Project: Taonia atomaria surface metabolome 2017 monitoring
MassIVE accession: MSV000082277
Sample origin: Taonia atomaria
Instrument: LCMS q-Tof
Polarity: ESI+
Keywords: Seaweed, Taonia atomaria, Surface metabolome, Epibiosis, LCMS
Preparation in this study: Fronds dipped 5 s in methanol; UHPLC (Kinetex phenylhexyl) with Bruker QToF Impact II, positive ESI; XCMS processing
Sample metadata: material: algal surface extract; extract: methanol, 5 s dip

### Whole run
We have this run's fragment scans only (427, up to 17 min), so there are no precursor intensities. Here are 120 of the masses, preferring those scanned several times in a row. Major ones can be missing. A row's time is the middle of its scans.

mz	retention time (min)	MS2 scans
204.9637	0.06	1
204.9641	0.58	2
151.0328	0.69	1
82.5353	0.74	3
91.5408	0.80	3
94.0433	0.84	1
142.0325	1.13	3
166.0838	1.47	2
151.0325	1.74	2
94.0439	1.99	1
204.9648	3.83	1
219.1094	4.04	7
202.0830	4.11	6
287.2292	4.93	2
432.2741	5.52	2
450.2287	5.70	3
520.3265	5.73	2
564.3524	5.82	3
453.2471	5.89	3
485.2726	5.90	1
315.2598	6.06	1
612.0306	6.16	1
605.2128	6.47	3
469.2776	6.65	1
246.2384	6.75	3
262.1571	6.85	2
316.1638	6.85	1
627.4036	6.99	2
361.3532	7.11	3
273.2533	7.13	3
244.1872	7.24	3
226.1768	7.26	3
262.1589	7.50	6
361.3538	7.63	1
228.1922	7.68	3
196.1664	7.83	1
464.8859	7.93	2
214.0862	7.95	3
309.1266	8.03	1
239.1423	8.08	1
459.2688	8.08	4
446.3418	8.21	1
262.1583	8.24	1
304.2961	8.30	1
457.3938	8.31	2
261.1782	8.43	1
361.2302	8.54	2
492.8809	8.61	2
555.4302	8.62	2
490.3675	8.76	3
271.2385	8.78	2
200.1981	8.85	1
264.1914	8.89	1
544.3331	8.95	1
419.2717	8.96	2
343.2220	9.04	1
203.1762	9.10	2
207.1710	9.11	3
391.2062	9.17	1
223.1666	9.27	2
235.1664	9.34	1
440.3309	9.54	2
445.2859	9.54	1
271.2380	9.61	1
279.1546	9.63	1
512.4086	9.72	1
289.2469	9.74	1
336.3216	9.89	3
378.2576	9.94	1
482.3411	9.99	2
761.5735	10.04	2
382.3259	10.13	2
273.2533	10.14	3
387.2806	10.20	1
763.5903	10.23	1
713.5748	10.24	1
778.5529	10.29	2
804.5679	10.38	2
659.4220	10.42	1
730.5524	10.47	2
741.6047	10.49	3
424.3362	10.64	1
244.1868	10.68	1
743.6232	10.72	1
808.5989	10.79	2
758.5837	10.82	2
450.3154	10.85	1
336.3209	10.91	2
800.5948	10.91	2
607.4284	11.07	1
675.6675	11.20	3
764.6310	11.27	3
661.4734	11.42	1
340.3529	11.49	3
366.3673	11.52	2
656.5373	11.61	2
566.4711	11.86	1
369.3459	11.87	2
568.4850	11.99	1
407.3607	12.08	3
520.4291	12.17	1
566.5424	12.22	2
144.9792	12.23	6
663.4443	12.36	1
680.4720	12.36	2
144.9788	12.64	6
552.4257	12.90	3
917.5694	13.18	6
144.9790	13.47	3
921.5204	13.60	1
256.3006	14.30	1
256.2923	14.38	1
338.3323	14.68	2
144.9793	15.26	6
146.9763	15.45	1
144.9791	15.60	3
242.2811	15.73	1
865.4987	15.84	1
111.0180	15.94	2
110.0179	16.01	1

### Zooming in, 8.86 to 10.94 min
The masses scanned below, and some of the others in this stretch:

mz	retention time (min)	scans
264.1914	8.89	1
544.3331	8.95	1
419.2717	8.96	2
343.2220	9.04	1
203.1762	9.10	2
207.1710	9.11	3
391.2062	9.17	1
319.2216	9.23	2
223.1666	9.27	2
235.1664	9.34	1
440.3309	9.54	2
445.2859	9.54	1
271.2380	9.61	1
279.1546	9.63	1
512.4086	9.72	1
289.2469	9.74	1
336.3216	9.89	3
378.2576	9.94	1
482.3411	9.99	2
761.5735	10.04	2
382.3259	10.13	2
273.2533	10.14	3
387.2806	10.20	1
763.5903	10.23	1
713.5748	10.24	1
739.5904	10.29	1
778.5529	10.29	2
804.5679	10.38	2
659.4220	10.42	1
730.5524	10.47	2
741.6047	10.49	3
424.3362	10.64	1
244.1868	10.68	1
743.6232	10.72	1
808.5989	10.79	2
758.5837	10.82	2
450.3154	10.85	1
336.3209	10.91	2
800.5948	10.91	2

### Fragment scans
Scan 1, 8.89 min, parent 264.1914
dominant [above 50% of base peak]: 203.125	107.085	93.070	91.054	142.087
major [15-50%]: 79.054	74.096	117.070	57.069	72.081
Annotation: Low-mass fragments fit 74.096 C4H12N+, 72.081 C4H10N+, 57.069 C4H9+. No confident formula. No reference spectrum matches.

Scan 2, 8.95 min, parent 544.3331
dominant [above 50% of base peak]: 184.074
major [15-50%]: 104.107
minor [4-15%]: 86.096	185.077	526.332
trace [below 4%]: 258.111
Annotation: Lipid: LPC 20:4 (C28H50NO7P, [M+H]+). The chain is known only by its carbons and double bonds.
Fragment ions: 86.096 C5H12N+; 104.107 C5H14NO+; 184.074 C5H15NO4P+; 526.332 C28H49NO6P+ (loss of H2O)

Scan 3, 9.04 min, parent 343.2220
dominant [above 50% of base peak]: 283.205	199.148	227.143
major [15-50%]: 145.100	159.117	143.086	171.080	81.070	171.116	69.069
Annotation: Composition C22H31O3+; not identified further. (p = 1.00).
Fragment ions: 69.069 C5H9+; 81.070 C6H9+; 143.086 C11H11+; 145.100 C11H13+; 159.117 C12H15+; 171.080 C12H11O+; 171.116 C13H15+; 199.148 C15H19+; 227.143 C16H19O+; 283.205 C20H27O+ (loss of C2H4O2)

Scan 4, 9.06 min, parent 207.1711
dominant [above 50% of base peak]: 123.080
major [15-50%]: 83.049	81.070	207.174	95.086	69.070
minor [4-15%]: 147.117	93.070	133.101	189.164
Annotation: Composition C14H23O+; not identified further. (p = 1.00).
Fragment ions: 69.070 C5H9+; 81.070 C6H9+; 83.049 C5H7O+; 93.070 C7H9+; 95.086 C7H11+; 123.080 C8H11O+ (loss of C6H12); 133.101 C10H13+ (loss of C4H10O); 147.117 C11H15+ (loss of C3H8O); 189.164 C14H21+ (loss of H2O); 207.174 precursor

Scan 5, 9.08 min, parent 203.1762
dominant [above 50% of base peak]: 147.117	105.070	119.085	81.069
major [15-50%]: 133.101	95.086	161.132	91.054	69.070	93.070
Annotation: Composition C15H23+; not identified further. (p = 1.00).
Fragment ions: 69.070 C5H9+; 81.069 C6H9+; 91.054 C7H7+; 93.070 C7H9+; 95.086 C7H11+; 105.070 C8H9+ (loss of C7H14); 119.085 C9H11+ (loss of C6H12); 133.101 C10H13+ (loss of C5H10); 147.117 C11H15+ (loss of C4H8); 161.132 C12H17+ (loss of C3H6)

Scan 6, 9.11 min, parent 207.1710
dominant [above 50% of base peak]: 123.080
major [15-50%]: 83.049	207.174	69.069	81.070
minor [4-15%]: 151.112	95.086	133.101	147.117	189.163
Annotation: Composition C14H23O+; not identified further. (p = 1.00).
Fragment ions: 69.069 C5H9+; 81.070 C6H9+; 83.049 C5H7O+; 95.086 C7H11+; 123.080 C8H11O+ (loss of C6H12); 133.101 C10H13+ (loss of C4H10O); 147.117 C11H15+ (loss of C3H8O); 151.112 C10H15O+ (loss of C4H8); 189.163 C14H21+ (loss of H2O); 207.174 precursor

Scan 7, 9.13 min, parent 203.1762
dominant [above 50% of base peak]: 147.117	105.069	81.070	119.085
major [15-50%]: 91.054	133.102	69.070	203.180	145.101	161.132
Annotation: Composition C15H23+; not identified further. (p = 1.00).
Fragment ions: 69.070 C5H9+; 81.070 C6H9+; 91.054 C7H7+; 105.069 C8H9+ (loss of C7H14); 119.085 C9H11+ (loss of C6H12); 133.102 C10H13+ (loss of C5H10); 145.101 C11H13+ (loss of C4H10); 147.117 C11H15+ (loss of C4H8); 161.132 C12H17+ (loss of C3H6); 203.180 precursor

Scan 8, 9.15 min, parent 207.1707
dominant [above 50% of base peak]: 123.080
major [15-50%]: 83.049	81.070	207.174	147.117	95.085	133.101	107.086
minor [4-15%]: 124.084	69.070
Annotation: Low-mass fragments fit 69.070 C5H9+. No confident formula. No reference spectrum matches.

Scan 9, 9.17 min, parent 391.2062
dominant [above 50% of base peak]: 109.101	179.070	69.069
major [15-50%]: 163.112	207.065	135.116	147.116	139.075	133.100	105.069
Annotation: Low-mass fragments fit 147.116 C11H15+, 135.116 C10H15+, 133.100 C10H13+, 109.101 C8H13+, 69.069 C5H9+. Tentative formulas, best first: C22H31O6+, score 0.32. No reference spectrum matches.

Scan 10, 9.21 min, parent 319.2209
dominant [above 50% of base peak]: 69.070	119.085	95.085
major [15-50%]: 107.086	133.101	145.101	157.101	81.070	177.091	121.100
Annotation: Level 4: C18H32NaO3+.
Fragment ions: 69.070 C5H9+; 81.070 C6H9+; 95.085 C7H11+; 107.086 C8H11+; 119.085 C9H11+; 121.100 C9H13+; 133.101 C10H13+; 145.101 C11H13+; 157.101 C12H13+

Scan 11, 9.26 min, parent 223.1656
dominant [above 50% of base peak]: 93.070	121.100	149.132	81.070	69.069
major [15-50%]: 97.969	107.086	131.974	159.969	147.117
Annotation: Low-mass fragments fit 69.069 C5H9+. No confident formula. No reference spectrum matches.

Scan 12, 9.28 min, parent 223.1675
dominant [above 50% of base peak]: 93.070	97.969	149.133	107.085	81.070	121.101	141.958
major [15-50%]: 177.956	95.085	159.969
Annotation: Best ion formula, uncertain: C14H23O2+. This spectrum alone may not be enough to confirm it. Much of the strong signal is not assigned to this ion.

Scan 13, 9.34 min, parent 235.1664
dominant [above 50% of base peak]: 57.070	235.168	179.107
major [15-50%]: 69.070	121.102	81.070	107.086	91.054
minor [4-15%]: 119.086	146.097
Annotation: Composition C15H23O2+; not identified further. (p = 0.96).
Fragment ions: 57.070 C4H9+; 69.070 C5H9+; 81.070 C6H9+; 91.054 C7H7+; 107.086 C8H11+; 119.086 C9H11+; 121.102 C9H13+; 179.107 C11H15O2+ (loss of C4H8); 235.168 precursor

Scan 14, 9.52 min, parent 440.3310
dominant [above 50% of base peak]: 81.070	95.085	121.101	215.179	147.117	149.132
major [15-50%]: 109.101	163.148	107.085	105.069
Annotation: Low-mass fragments fit 163.148 C12H19+, 149.132 C11H17+, 147.117 C11H15+, 121.101 C9H13+, 109.101 C8H13+, 107.085 C8H11+, 105.069 C8H9+, 95.085 C7H11+, 81.070 C6H9+. Tentative formulas, best first: C29H46NS+, score 0.42; C25H46NO5+, score 0.20. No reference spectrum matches.

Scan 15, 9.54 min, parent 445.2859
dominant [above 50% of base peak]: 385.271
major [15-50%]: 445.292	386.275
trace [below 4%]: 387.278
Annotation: Ion C25H42NaO5+, likely [M+Na]+ of C25H42O5; structure open. (p = 0.99).
Fragment ions: 385.271 C23H38NaO3+ (loss of C2H4O2); 445.292 precursor

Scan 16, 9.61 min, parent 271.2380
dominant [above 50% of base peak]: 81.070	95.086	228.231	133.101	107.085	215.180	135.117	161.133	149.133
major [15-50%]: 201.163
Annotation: Best ion formula, uncertain: C20H31+. (p = 0.80).
Fragment ions: 81.070 C6H9+; 95.086 C7H11+; 107.085 C8H11+; 133.101 C10H13+; 135.117 C10H15+; 149.133 C11H17+; 161.133 C12H17+; 201.163 C15H21+ (loss of C5H10); 215.180 C16H23+ (loss of C4H8)

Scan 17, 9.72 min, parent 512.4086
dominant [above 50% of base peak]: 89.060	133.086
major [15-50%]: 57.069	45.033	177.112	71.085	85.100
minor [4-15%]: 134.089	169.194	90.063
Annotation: Tentatively Dodecylheptaglycol, CCCCCCCCCCCCOCCOCCOCCOCCOCCOCCOCCO or a related isomer (C26H54O8, [M+NH4]+). (p = 0.51).
Fragment ions: 45.033 C2H5O+; 57.069 C4H9+; 71.085 C5H11+; 85.100 C6H13+; 89.060 C4H9O2+; 133.086 C6H13O3+; 169.194 C12H25+; 177.112 C8H17O4+

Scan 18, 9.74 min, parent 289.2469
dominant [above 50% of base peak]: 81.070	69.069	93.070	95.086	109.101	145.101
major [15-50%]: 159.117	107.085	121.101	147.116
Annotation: Low-mass fragments fit 81.070 C6H9+, 69.069 C5H9+. Tentative formulas, best first: C15H33N2O3+, score 0.26. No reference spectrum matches.

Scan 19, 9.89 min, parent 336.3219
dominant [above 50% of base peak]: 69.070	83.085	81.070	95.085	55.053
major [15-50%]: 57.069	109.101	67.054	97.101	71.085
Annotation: A weak lead: FA 22:2 amide, C22H41NO, [M+H]+. (p = 0.90).
Fragment ions: 55.053 C4H7+; 57.069 C4H9+; 67.054 C5H7+; 69.070 C5H9+; 71.085 C5H11+; 81.070 C6H9+; 83.085 C6H11+; 95.085 C7H11+; 97.101 C7H13+; 109.101 C8H13+

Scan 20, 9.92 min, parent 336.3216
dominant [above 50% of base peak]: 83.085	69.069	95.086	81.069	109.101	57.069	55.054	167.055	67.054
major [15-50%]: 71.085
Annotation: Composition C22H42NO+; not identified further. (p = 0.97).
Fragment ions: 55.054 C4H7+; 57.069 C4H9+; 67.054 C5H7+; 69.069 C5H9+; 71.085 C5H11+; 81.069 C6H9+; 83.085 C6H11+; 95.086 C7H11+; 109.101 C8H13+

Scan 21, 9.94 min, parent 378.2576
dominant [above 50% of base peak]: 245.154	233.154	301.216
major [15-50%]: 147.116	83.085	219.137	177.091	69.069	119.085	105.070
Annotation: Low-mass fragments fit 147.116 C11H15+, 119.085 C9H11+, 105.070 C8H9+, 83.085 C6H11+, 69.069 C5H9+. No confident formula. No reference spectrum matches.

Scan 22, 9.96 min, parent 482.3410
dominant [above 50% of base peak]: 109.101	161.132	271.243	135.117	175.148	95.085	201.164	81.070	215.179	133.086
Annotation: Ion C27H48NO6+, likely [M+NH4]+ of C27H44O6; structure open. (p = 0.94). Likely class: Prenol lipids.
Fragment ions: 81.070 C6H9+; 95.085 C7H11+; 109.101 C8H13+; 135.117 C10H15+; 161.132 C12H17+; 175.148 C13H19+; 201.164 C15H21+; 215.179 C16H23+; 271.243 C20H31+

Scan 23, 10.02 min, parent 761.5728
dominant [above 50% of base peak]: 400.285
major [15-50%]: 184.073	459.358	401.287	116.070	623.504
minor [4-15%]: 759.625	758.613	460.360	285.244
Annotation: Low-mass fragments fit 116.070 C5H10NO2+. No confident formula. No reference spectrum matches.

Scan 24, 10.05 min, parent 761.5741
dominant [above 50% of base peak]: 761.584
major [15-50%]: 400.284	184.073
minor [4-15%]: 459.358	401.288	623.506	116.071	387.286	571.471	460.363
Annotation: Low-mass fragments fit 116.071 C5H10NO2+. No confident formula. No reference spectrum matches.

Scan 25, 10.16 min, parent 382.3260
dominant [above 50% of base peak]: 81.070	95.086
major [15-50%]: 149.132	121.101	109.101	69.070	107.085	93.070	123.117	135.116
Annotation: Ion C23H44NO3+, likely [M+NH4]+ of C23H40O3; structure open. (p = 0.86). Likely class: Prenol lipids.
Fragment ions: 69.070 C5H9+; 81.070 C6H9+; 93.070 C7H9+; 95.086 C7H11+; 107.085 C8H11+; 109.101 C8H13+; 121.101 C9H13+; 123.117 C9H15+; 135.116 C10H15+; 149.132 C11H17+

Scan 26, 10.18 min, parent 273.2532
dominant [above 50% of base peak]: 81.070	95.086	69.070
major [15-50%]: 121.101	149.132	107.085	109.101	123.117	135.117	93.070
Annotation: Composition C20H33+; not identified further. (p = 1.00).
Fragment ions: 69.070 C5H9+; 81.070 C6H9+; 93.070 C7H9+; 95.086 C7H11+; 107.085 C8H11+; 109.101 C8H13+; 121.101 C9H13+; 123.117 C9H15+; 135.117 C10H15+; 149.132 C11H17+

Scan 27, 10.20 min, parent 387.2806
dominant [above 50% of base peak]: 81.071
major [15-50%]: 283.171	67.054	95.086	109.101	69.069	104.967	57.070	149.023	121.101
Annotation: Appears at about the same time as scan 25, and together they fit one molecule, C23H40O3, as [M+NH4]+ there and [M+Na]+ here. Without that clue: Low-mass fragments fit 121.101 C9H13+, 109.101 C8H13+, 95.086 C7H11+, 81.071 C6H9+, 69.069 C5H9+, 67.054 C5H7+, 57.070 C4H9+. No confident formula. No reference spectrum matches.

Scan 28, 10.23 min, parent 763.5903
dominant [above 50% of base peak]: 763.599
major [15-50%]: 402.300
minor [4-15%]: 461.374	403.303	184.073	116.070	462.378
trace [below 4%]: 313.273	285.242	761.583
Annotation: Low-mass fragments fit 116.070 C5H10NO2+. No confident formula. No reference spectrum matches.

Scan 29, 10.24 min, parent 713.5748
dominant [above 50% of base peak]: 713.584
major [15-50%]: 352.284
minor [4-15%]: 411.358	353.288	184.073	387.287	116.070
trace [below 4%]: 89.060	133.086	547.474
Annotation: Low-mass fragments fit 116.070 C5H10NO2+, 89.060 C4H9O2+. No confident formula. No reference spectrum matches.

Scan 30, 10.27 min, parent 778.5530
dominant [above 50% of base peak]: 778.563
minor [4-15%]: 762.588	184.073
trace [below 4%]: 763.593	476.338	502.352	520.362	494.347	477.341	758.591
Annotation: Best ion formula, uncertain: C41H81NO10P+. This scan alone may not settle the call.

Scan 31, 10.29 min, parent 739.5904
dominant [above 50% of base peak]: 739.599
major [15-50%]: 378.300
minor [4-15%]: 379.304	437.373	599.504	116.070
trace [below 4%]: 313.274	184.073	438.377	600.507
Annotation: Low-mass fragments fit 116.070 C5H10NO2+. No confident formula. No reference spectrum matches.

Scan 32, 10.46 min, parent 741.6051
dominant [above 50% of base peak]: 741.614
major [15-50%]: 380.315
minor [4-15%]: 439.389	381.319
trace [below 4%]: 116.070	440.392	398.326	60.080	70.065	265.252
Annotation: Low-mass fragments fit 116.070 C5H10NO2+, 60.080 C3H10N+. No confident formula. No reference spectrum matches.

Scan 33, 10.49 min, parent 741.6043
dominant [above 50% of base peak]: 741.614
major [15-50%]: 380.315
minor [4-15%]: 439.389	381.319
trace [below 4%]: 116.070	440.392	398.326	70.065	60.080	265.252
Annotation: Low-mass fragments fit 116.070 C5H10NO2+, 70.065 C4H8N+. No confident formula. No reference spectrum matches.

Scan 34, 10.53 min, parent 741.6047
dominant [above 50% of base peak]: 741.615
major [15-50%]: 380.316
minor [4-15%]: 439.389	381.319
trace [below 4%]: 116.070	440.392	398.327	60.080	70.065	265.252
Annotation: Low-mass fragments fit 116.070 C5H10NO2+, 70.065 C4H8N+, 60.080 C3H10N+. No confident formula. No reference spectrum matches.

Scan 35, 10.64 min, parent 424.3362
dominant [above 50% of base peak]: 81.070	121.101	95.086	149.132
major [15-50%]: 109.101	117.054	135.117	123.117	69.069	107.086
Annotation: Ion C25H46NO4+, likely [M+NH4]+ of C25H42O4; structure open. (p = 0.96). Likely class: Prenol lipids.
Fragment ions: 69.069 C5H9+; 81.070 C6H9+; 95.086 C7H11+; 107.086 C8H11+; 109.101 C8H13+; 117.054 C5H9O3+; 121.101 C9H13+; 123.117 C9H15+; 135.117 C10H15+; 149.132 C11H17+

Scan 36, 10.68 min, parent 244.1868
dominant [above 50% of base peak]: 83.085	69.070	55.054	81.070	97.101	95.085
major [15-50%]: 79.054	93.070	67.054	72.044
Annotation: Ion C13H26NO3+, likely [M+H]+ of C13H25NO3; structure open. (p = 0.99). Likely class: Fatty Acyls.
Fragment ions: 55.054 C4H7+; 67.054 C5H7+; 69.070 C5H9+; 72.044 C3H6NO+; 79.054 C6H7+; 81.070 C6H9+; 83.085 C6H11+; 93.070 C7H9+; 95.085 C7H11+; 97.101 C7H13+
Structure candidates for C13H25NO3 [M+H]+, most likely first: 13-amino-13-oxotridecanoic acid, NC(=O)CCCCCCCCCCCC(=O)O (in silico), p=17%; other, p=83%

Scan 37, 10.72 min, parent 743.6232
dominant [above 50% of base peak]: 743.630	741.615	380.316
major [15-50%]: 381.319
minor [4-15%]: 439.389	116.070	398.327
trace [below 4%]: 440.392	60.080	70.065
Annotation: Low-mass fragments fit 116.070 C5H10NO2+, 60.080 C3H10N+. No confident formula. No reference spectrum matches.

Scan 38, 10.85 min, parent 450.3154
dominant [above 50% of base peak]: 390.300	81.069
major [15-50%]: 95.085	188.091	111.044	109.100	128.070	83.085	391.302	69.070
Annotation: Low-mass fragments fit 109.100 C8H13+, 95.085 C7H11+, 83.085 C6H11+, 81.069 C6H9+, 69.070 C5H9+. Tentative formulas, best first: C26H44NO5+, score 0.44. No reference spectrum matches.

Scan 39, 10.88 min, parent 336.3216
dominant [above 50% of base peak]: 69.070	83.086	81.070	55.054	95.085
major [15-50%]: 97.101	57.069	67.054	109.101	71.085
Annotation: A weak lead: FA 22:2 amide, C22H41NO, [M+H]+. (p = 0.91).
Fragment ions: 55.054 C4H7+; 57.069 C4H9+; 67.054 C5H7+; 69.070 C5H9+; 71.085 C5H11+; 81.070 C6H9+; 83.086 C6H11+; 95.085 C7H11+; 97.101 C7H13+; 109.101 C8H13+

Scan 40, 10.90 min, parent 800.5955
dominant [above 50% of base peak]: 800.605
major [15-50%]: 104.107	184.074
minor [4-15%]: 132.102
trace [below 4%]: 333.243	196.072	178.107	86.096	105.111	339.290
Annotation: Low-mass fragments fit 104.107 C5H14NO+, 86.096 C5H12N+. Commonly read as 104.107 (choline), though other structures fit. No confident formula. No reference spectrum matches.

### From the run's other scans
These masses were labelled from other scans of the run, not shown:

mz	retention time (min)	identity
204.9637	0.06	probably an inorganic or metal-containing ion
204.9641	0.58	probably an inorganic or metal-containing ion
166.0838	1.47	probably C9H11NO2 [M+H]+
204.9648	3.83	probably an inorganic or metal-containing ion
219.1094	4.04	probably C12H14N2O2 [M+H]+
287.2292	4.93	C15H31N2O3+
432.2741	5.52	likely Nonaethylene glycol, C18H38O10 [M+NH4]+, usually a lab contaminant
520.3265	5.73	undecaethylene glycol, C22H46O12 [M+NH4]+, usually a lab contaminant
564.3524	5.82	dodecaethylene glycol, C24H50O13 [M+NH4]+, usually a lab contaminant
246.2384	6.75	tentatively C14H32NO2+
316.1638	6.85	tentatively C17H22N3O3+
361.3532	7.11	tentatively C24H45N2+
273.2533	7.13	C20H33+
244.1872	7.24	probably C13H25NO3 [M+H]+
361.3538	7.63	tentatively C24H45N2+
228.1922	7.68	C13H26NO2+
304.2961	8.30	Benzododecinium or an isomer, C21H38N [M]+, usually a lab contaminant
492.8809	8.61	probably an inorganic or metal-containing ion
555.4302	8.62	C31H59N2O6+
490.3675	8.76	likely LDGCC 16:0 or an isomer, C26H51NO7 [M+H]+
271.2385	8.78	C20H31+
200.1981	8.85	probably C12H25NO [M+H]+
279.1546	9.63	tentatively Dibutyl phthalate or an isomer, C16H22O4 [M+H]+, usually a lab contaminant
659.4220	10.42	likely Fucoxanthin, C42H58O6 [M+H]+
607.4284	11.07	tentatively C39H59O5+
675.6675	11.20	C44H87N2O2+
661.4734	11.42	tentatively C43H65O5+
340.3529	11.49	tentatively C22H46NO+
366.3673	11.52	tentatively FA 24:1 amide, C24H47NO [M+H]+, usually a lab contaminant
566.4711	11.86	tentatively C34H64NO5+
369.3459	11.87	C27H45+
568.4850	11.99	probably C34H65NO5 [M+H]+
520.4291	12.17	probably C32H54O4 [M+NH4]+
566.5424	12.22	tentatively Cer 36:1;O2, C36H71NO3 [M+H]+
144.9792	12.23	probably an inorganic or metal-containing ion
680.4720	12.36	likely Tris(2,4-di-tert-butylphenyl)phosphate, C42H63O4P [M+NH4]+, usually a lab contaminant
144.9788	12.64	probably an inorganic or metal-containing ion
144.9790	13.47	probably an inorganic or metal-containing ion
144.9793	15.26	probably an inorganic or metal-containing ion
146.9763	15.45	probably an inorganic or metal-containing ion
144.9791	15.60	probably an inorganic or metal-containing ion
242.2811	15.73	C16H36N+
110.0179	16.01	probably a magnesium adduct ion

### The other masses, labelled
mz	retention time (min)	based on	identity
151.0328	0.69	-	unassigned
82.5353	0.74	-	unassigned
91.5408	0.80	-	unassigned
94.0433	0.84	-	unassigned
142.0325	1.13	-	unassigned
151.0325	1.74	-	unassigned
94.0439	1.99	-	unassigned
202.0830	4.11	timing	probably [M+H-NH3]+ of the molecule that gives 219.1094 (C12H14N2O2)
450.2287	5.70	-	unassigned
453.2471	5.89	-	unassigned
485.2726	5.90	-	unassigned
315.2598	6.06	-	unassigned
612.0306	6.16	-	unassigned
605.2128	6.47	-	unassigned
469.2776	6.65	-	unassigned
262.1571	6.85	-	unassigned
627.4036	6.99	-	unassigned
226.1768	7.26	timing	probably [M+H-H2O]+ of the molecule that gives 244.1872 (C13H25NO3)
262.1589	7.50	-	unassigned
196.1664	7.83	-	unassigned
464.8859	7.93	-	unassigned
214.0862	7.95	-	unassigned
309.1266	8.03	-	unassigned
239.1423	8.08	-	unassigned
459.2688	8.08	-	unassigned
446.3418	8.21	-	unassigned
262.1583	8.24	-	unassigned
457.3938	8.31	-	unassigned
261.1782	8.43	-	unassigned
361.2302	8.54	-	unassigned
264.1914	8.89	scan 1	unassigned
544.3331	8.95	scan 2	LPC 20:4, C28H50NO7P [M+H]+
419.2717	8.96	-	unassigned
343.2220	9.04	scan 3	C22H31O3+
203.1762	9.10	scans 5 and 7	C15H23+
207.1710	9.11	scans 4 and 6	C14H23O+
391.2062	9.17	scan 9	unassigned
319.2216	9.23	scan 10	C18H32NaO3+
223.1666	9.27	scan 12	tentatively C14H23O2+ (the spectrum may be mixed)
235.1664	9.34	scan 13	C15H23O2+
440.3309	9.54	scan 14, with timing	probably [M+NH4]+ of the molecule that gives 445.2859 (C25H42O5)
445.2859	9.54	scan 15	probably C25H42O5 [M+Na]+
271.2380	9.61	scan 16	tentatively C20H31+
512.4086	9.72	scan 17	tentatively Dodecylheptaglycol or an isomer, C26H54O8 [M+NH4]+, usually a lab contaminant
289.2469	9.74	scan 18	unassigned
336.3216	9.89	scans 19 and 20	tentatively FA 22:2 amide, C22H41NO [M+H]+, usually a lab contaminant
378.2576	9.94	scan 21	unassigned
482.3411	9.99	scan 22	probably C27H44O6 [M+NH4]+
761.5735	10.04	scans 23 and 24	unassigned
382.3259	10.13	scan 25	probably C23H40O3 [M+NH4]+
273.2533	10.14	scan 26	C20H33+
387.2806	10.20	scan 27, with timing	probably [M+Na]+ of the molecule that gives 382.3259 (C23H40O3)
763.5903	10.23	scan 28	unassigned
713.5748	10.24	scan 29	unassigned
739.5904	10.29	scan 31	unassigned
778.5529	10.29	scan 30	tentatively C41H81NO10P+
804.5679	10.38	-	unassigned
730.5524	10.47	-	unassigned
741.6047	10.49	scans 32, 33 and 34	unassigned
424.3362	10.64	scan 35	probably C25H42O4 [M+NH4]+
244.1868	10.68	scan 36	probably C13H25NO3 [M+H]+
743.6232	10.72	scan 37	unassigned
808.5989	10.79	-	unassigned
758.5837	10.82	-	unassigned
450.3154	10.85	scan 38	unassigned
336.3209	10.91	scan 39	tentatively FA 22:2 amide, C22H41NO [M+H]+, usually a lab contaminant
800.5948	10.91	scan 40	unassigned
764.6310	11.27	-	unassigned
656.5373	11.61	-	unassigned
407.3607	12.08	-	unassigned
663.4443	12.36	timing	probably [M+H]+ of the molecule that gives 680.4720 (likely Tris(2,4-di-tert-butylphenyl)phosphate), usually a lab contaminant
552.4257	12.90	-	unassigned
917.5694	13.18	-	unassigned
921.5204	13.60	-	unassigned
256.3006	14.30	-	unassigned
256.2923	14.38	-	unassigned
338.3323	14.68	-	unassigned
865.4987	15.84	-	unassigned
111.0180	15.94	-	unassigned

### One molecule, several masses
- At 4.04 min, 2 masses probably come from one molecule, C12H14N2O2: 219.1094 [M+H]+ and 202.0830 [M+H-NH3]+.
- At 7.24 min, 2 masses probably come from one molecule, C13H25NO3: 244.1872 [M+H]+ and 226.1768 [M+H-H2O]+.
- At 9.54 min, 2 masses probably come from one molecule, C25H42O5: 445.2859 [M+Na]+ and 440.3309 [M+NH4]+.
- At 10.13 min, 2 masses probably come from one molecule, C23H40O3: 382.3259 [M+NH4]+ and 387.2806 [M+Na]+.
- At 12.36 min, 2 masses probably come from one molecule, likely Tris(2,4-di-tert-butylphenyl)phosphate (C42H63O4P), usually a lab contaminant: 680.4720 [M+NH4]+ and 663.4443 [M+H]+.